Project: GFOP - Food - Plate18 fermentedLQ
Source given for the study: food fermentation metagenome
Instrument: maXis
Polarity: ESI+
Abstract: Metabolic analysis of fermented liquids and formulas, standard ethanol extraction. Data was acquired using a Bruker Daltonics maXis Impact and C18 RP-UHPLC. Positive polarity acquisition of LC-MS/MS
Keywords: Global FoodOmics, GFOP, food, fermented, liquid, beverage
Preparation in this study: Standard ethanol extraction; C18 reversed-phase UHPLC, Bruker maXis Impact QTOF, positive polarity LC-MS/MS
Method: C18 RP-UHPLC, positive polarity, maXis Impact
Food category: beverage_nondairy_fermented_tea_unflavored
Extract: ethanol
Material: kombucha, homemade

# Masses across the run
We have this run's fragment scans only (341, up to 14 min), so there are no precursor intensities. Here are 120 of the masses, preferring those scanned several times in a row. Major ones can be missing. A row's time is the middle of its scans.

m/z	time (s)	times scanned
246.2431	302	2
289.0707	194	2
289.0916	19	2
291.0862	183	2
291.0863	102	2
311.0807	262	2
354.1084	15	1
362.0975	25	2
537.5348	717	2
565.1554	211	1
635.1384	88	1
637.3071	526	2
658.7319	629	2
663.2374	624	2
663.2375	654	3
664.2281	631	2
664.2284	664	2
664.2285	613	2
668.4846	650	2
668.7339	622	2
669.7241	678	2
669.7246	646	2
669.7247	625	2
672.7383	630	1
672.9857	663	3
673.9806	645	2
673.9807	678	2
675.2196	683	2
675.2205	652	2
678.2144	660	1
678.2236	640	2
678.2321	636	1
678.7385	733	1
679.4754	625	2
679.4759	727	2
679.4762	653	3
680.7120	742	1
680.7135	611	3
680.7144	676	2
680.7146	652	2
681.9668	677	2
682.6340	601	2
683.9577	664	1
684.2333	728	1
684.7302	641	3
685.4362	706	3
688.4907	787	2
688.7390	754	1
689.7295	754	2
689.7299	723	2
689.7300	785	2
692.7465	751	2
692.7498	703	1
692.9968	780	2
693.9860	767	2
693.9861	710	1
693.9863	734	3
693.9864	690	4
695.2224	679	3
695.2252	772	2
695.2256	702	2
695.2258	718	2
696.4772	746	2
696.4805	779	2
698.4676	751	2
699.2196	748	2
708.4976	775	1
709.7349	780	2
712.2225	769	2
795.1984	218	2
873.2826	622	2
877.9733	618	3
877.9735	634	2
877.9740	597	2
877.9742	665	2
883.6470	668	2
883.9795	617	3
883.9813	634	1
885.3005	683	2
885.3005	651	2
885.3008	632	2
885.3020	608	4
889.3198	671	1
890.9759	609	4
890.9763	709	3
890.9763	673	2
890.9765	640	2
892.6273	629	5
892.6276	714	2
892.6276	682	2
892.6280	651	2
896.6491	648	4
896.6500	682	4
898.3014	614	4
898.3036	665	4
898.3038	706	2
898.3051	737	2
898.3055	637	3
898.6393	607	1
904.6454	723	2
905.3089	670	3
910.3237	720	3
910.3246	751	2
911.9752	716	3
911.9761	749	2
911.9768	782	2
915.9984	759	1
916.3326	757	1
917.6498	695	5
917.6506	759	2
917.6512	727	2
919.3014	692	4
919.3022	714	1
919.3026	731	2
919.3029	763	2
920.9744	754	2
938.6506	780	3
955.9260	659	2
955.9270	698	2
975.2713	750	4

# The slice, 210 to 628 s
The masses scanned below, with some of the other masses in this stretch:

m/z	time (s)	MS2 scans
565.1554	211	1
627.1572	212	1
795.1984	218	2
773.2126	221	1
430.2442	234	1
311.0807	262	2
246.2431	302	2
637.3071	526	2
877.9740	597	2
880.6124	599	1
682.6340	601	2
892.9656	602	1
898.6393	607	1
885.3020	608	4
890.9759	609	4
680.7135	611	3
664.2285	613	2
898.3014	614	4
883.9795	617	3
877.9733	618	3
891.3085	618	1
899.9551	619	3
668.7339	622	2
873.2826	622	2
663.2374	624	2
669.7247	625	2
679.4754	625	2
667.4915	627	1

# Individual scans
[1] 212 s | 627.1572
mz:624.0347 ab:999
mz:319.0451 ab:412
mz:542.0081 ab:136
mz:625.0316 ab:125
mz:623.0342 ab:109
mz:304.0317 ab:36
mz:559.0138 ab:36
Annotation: Ion formula C27H31O17+; adduct and structure open. Much of the strong signal is not assigned to this ion.

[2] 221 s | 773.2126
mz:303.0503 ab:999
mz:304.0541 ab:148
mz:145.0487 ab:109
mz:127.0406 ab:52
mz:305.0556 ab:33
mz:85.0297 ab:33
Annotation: Tentatively Peruvianoside III, CC1OC(OCC2OC(Oc3c(-c4ccc(O)c(O)c4)oc4cc(O)cc(O)c4c3=O)C(OC3OC(CO)C(O)C(O)C3O)C(O)C2O)C(O)C(O)C1O or a related isomer (C33H40O21, [M+H]+). Class: Flavonoids.
Peak assignments: 303.0503 = C15H11O7+

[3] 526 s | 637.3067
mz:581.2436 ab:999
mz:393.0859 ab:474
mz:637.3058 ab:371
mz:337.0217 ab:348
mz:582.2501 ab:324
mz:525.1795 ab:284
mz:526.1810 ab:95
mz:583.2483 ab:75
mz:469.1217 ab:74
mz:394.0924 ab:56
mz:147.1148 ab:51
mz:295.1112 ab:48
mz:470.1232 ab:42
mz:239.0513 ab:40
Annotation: Tentative composition C33H51O8P2+.
Peak assignments: 393.0859 = C15H23O8P2+ | 525.1795 = C25H35O8P2+ | 581.2436 = C29H43O8P2+ (C4H8 lost) | 582.2501 = C29H44O8P2+• | 637.3058 = C33H51O8P2+ precursor
Possible structures for C33H50O8P2 [M+H]+ (probability): CC(C)(C)c1ccc(OP2(=O)OCC3(CO2)COP(=O)(Oc2ccc(C(C)(C)C)cc2C(C)(C)C)OC3)c(C(C)(C)C)c1: 47% | not listed: 53%

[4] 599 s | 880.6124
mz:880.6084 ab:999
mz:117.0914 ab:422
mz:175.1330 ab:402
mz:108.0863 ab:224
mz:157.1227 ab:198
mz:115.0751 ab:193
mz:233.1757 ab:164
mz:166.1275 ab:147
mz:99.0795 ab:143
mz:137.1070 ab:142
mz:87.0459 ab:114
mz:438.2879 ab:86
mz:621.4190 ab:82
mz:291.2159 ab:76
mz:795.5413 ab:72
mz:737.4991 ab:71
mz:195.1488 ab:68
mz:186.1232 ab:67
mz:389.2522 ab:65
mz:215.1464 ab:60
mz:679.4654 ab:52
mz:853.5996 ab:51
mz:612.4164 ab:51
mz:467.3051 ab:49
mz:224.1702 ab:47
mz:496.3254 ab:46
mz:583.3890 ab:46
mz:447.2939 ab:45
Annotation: Neutral losses: HCN to 853.5996. Low-mass fragments fit 137.1070 C8H13N2+. No formula scored well. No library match.

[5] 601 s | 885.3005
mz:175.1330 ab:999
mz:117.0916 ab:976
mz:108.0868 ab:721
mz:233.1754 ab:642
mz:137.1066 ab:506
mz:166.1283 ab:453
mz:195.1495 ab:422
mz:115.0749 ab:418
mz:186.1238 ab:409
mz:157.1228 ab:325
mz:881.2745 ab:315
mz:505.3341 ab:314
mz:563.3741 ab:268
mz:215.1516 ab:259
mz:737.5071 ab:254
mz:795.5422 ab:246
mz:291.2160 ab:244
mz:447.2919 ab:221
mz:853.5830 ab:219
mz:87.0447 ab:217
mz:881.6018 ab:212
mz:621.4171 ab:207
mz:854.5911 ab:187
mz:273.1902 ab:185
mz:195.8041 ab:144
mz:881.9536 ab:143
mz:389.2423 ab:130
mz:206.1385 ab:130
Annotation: Low-mass fragments fit 117.0916 C6H13O2+, 87.0447 C4H7O2+. No formula scored well. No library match.

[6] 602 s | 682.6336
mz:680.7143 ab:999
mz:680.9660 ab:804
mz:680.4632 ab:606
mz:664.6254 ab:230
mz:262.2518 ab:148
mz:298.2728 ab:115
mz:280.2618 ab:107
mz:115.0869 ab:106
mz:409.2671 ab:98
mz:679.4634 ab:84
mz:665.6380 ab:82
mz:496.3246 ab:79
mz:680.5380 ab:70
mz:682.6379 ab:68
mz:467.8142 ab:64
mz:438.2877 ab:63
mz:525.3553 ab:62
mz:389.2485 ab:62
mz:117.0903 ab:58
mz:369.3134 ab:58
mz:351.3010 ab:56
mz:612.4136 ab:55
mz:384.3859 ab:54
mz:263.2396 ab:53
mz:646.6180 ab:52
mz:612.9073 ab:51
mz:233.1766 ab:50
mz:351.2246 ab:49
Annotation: Ion formula C42H84NO5+; adduct and structure open. Much of the strong signal is not assigned to this ion.

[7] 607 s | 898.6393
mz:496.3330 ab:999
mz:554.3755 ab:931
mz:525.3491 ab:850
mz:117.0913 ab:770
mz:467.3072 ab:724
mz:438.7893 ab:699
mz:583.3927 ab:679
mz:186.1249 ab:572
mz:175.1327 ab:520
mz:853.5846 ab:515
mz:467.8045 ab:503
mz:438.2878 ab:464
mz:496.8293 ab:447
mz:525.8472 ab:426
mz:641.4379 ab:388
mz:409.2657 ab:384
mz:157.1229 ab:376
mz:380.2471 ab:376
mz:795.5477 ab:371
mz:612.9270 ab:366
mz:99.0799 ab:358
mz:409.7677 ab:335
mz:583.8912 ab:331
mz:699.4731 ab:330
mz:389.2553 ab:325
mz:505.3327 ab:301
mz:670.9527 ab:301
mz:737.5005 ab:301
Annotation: Neutral losses: C2H7N to 853.5846. Low-mass fragments fit 157.1229 C9H17O2+. No formula scored well. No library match.

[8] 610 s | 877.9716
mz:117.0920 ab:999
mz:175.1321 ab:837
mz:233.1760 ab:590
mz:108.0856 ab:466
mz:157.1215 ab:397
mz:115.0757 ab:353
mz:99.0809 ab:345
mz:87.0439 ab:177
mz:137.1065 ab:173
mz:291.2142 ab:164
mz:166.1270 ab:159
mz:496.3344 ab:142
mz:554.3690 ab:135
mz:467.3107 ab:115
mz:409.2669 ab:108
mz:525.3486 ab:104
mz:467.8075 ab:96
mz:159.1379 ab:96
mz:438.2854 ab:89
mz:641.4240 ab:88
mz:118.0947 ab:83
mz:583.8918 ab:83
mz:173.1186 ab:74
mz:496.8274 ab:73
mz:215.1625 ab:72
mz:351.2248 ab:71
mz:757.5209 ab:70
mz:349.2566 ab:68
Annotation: Low-mass fragments fit 117.0920 C6H13O2+, 87.0439 C4H7O2+. No formula scored well. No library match.

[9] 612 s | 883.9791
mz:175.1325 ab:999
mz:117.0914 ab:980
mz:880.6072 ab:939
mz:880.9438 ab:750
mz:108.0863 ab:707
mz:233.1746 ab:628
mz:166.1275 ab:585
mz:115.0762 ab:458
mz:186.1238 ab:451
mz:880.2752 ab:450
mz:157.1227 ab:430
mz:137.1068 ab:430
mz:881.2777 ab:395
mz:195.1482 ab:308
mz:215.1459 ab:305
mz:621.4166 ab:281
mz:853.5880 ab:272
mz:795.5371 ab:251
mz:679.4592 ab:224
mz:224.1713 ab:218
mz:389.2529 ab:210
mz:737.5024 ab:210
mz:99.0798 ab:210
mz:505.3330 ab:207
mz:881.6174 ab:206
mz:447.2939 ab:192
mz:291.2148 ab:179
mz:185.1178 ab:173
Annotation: Low-mass fragments fit 115.0762 C6H11O2+. No formula scored well. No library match.

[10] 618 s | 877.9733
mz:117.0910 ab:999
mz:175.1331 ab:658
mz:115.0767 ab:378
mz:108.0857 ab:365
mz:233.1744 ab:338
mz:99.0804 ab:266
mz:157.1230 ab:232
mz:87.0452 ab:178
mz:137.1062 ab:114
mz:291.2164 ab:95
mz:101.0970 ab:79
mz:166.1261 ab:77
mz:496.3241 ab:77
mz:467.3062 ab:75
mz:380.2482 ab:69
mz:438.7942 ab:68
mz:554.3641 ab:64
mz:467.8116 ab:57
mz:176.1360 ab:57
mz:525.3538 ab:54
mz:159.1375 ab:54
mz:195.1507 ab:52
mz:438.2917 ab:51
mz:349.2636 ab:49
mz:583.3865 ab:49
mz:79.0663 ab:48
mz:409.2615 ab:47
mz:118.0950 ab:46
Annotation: Low-mass fragments fit 157.1230 C9H17O2+, 101.0970 C6H13O+, 87.0452 C4H7O2+. No formula scored well. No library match.

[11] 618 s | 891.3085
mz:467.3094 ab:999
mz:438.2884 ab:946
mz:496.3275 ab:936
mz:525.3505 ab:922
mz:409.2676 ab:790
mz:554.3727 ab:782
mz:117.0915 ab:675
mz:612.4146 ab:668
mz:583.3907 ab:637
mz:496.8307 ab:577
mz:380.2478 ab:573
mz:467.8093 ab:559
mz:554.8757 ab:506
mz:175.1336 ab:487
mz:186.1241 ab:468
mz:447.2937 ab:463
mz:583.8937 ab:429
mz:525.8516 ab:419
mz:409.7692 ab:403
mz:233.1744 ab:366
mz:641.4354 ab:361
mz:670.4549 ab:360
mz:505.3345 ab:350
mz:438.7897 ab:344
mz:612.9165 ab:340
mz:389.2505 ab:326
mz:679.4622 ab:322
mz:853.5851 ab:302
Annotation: Low-mass fragments fit 117.0915 C6H13O2+. No formula scored well. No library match.

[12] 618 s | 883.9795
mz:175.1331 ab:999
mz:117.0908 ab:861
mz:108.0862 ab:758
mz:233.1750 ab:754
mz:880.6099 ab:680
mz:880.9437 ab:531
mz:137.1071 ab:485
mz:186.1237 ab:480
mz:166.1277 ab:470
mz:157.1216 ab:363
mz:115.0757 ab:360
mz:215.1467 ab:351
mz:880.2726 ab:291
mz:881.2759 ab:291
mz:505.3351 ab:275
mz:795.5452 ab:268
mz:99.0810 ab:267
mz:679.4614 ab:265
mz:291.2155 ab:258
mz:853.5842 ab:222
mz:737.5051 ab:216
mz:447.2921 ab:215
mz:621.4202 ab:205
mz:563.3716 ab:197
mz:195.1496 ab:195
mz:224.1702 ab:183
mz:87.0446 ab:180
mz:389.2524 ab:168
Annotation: Low-mass fragments fit 137.1071 C8H13N2+, 99.0810 C6H11O+, 87.0446 C4H7O2+. No formula scored well. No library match.

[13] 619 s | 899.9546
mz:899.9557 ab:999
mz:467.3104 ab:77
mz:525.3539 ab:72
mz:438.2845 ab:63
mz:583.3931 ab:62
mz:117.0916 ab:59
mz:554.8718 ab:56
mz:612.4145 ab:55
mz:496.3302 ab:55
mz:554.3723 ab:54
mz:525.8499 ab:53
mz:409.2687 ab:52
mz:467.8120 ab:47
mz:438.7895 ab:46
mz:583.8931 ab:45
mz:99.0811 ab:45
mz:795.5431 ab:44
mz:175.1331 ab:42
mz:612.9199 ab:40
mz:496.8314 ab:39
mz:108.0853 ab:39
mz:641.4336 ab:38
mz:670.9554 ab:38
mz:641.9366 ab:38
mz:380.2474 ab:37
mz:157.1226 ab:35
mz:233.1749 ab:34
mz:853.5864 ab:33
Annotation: Low-mass fragments fit 117.0916 C6H13O2+, 99.0811 C6H11O+. No formula scored well. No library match.

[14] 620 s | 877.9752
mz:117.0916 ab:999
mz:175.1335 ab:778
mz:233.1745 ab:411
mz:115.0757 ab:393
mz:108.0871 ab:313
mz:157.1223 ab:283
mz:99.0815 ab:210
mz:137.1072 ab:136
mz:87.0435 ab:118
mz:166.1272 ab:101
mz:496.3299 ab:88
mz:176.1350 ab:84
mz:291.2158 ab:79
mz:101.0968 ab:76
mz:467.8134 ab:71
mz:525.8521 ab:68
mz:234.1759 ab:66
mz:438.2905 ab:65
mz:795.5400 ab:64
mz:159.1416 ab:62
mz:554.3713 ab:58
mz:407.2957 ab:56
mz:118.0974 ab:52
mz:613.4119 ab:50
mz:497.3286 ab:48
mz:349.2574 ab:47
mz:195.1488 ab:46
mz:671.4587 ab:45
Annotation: Low-mass fragments fit 137.1072 C8H13N2+, 117.0916 C6H13O2+, 101.0968 C6H13O+, 99.0815 C6H11O+, 87.0435 C4H7O2+. No formula scored well. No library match.

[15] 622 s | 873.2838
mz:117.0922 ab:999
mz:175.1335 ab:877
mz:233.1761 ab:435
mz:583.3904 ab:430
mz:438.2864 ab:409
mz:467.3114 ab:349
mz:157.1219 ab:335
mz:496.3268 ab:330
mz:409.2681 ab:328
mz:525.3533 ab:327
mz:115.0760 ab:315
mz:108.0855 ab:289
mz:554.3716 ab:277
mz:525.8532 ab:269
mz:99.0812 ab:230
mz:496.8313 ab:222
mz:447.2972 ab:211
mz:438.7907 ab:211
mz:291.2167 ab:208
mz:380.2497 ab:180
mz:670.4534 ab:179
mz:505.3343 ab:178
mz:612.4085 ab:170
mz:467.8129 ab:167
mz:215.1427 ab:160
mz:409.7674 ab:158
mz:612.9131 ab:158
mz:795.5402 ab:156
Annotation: Low-mass fragments fit 117.0922 C6H13O2+, 115.0760 C6H11O2+, 99.0812 C6H11O+. No formula scored well. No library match.

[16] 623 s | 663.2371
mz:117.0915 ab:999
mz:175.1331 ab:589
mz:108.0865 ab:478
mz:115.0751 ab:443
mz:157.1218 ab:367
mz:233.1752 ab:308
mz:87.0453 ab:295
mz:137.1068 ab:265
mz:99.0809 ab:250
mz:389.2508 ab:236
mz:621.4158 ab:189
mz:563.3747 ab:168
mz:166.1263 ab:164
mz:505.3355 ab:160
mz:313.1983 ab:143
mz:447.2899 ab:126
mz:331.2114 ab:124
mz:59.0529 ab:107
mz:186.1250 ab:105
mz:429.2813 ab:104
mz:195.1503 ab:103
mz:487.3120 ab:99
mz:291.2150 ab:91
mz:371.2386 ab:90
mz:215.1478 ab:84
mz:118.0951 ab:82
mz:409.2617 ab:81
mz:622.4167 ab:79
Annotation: Low-mass fragments fit 117.0915 C6H13O2+, 99.0809 C6H11O+. No formula scored well. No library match.

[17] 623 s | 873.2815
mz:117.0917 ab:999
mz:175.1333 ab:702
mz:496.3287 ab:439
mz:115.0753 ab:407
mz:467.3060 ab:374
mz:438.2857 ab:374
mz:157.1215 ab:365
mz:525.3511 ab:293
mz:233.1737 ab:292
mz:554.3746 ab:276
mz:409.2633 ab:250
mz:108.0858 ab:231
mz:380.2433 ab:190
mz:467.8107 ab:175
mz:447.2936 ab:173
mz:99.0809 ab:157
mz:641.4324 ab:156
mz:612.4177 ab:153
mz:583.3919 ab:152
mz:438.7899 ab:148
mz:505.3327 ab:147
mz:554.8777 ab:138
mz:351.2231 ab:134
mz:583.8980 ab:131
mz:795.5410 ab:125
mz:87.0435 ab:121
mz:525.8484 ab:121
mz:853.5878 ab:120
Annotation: Low-mass fragments fit 117.0917 C6H13O2+, 87.0435 C4H7O2+. No formula scored well. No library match.

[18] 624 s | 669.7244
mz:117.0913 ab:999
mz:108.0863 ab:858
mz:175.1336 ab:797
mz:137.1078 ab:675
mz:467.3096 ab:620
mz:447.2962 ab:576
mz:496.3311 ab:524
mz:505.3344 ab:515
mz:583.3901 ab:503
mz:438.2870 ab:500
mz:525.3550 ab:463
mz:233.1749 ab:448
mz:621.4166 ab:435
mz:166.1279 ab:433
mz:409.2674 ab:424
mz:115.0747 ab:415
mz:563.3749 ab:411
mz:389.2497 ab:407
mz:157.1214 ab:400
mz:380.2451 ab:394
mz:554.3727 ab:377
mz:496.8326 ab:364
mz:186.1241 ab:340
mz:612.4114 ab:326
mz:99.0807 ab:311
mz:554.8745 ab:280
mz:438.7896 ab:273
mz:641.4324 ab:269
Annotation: Low-mass fragments fit 137.1078 C8H13N2+. No formula scored well. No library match.

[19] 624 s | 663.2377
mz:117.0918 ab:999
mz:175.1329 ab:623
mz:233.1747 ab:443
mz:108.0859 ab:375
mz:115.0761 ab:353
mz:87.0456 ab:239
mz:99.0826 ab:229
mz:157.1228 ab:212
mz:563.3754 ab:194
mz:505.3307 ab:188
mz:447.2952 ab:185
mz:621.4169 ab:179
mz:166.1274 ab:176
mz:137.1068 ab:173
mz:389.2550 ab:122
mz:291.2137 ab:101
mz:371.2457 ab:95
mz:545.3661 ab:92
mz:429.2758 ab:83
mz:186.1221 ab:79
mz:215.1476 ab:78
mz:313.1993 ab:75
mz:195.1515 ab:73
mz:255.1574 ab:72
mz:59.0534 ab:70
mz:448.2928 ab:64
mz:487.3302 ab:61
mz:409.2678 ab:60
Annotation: Low-mass fragments fit 117.0918 C6H13O2+, 115.0761 C6H11O2+. No formula scored well. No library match.

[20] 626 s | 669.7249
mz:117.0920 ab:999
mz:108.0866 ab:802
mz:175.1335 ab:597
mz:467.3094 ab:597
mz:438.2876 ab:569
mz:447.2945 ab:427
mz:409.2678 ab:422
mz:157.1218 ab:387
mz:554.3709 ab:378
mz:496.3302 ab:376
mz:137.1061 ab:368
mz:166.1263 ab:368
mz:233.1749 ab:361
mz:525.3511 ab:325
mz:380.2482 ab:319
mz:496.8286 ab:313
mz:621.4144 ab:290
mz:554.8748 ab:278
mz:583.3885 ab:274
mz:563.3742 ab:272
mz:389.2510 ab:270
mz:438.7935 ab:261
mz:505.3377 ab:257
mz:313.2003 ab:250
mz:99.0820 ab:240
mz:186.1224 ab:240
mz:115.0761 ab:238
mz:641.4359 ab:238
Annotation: Low-mass fragments fit 117.0920 C6H13O2+, 115.0761 C6H11O2+. No formula scored well. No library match.

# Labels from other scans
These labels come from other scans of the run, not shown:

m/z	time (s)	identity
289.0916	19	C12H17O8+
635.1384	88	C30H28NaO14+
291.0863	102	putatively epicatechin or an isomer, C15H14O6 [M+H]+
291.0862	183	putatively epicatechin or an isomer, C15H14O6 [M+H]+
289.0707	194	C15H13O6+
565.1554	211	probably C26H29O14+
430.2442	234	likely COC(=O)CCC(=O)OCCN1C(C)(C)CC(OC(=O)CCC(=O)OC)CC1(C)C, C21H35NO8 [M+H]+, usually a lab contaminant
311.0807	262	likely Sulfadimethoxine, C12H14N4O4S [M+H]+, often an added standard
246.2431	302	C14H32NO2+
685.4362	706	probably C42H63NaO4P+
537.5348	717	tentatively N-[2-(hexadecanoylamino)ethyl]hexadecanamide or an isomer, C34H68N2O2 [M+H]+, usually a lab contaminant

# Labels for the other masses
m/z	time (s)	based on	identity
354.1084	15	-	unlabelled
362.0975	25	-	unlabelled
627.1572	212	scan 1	probably C27H31O17+ (the spectrum may be mixed)
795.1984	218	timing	probably [M+Na]+ of the molecule that gives 773.2126 (tentatively Peruvianoside III or an isomer)
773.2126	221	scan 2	tentatively Peruvianoside III or an isomer, C33H40O21 [M+H]+
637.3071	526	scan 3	tentatively C33H51O8P2+
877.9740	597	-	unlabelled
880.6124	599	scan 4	unlabelled
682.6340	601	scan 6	probably C42H84NO5+ (the spectrum may be mixed)
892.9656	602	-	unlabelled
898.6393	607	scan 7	unlabelled
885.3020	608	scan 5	unlabelled
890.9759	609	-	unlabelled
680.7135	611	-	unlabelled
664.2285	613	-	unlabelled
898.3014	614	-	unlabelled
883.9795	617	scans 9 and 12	unlabelled
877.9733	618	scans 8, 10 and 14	unlabelled
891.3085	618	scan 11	unlabelled
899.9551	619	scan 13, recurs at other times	unlabelled (perhaps background, or a peak's tail)
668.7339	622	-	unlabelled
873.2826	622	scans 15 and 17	unlabelled
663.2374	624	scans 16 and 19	unlabelled
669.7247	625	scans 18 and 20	unlabelled
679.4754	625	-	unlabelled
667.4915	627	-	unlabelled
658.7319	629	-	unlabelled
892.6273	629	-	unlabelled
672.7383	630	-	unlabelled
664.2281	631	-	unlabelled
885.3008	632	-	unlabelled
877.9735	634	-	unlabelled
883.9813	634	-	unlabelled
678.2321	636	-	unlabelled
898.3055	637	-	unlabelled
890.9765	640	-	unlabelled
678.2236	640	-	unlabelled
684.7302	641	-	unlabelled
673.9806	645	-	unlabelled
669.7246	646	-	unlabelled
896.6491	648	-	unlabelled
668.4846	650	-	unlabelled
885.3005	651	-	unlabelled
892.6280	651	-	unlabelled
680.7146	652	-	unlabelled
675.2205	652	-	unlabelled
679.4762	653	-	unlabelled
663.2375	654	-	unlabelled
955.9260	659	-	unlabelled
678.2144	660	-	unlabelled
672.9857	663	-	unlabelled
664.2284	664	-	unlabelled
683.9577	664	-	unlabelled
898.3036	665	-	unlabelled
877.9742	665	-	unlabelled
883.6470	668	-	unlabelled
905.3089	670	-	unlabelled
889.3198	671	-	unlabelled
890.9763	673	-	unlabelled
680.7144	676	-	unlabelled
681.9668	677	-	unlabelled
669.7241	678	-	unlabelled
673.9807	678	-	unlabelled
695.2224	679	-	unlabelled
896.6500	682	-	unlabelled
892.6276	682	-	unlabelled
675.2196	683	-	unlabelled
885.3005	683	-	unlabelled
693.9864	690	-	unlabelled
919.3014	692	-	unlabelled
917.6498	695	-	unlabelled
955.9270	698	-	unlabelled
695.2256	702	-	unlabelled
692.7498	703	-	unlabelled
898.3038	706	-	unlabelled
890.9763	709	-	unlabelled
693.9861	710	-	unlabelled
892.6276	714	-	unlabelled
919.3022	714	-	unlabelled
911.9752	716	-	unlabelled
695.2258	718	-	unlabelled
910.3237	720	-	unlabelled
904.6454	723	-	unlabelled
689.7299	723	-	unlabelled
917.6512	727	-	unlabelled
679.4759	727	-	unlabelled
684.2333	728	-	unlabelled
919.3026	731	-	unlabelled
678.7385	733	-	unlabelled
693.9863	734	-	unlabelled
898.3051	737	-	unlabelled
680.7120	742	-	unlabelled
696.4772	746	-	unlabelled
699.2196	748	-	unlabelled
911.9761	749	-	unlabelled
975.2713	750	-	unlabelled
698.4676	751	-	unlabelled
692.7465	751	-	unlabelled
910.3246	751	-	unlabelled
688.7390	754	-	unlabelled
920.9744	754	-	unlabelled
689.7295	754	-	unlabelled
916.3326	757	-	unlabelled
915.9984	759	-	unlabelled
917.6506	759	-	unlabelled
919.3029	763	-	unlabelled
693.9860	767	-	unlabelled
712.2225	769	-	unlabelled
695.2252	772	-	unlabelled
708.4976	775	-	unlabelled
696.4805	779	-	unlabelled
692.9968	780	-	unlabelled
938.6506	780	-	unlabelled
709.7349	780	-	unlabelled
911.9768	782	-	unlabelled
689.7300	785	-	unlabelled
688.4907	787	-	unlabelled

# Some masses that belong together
- At 221 s, 2 masses probably come from one molecule, tentatively Peruvianoside III or an isomer (C33H40O21): 773.2126 [M+H]+ and 795.1984 [M+Na]+.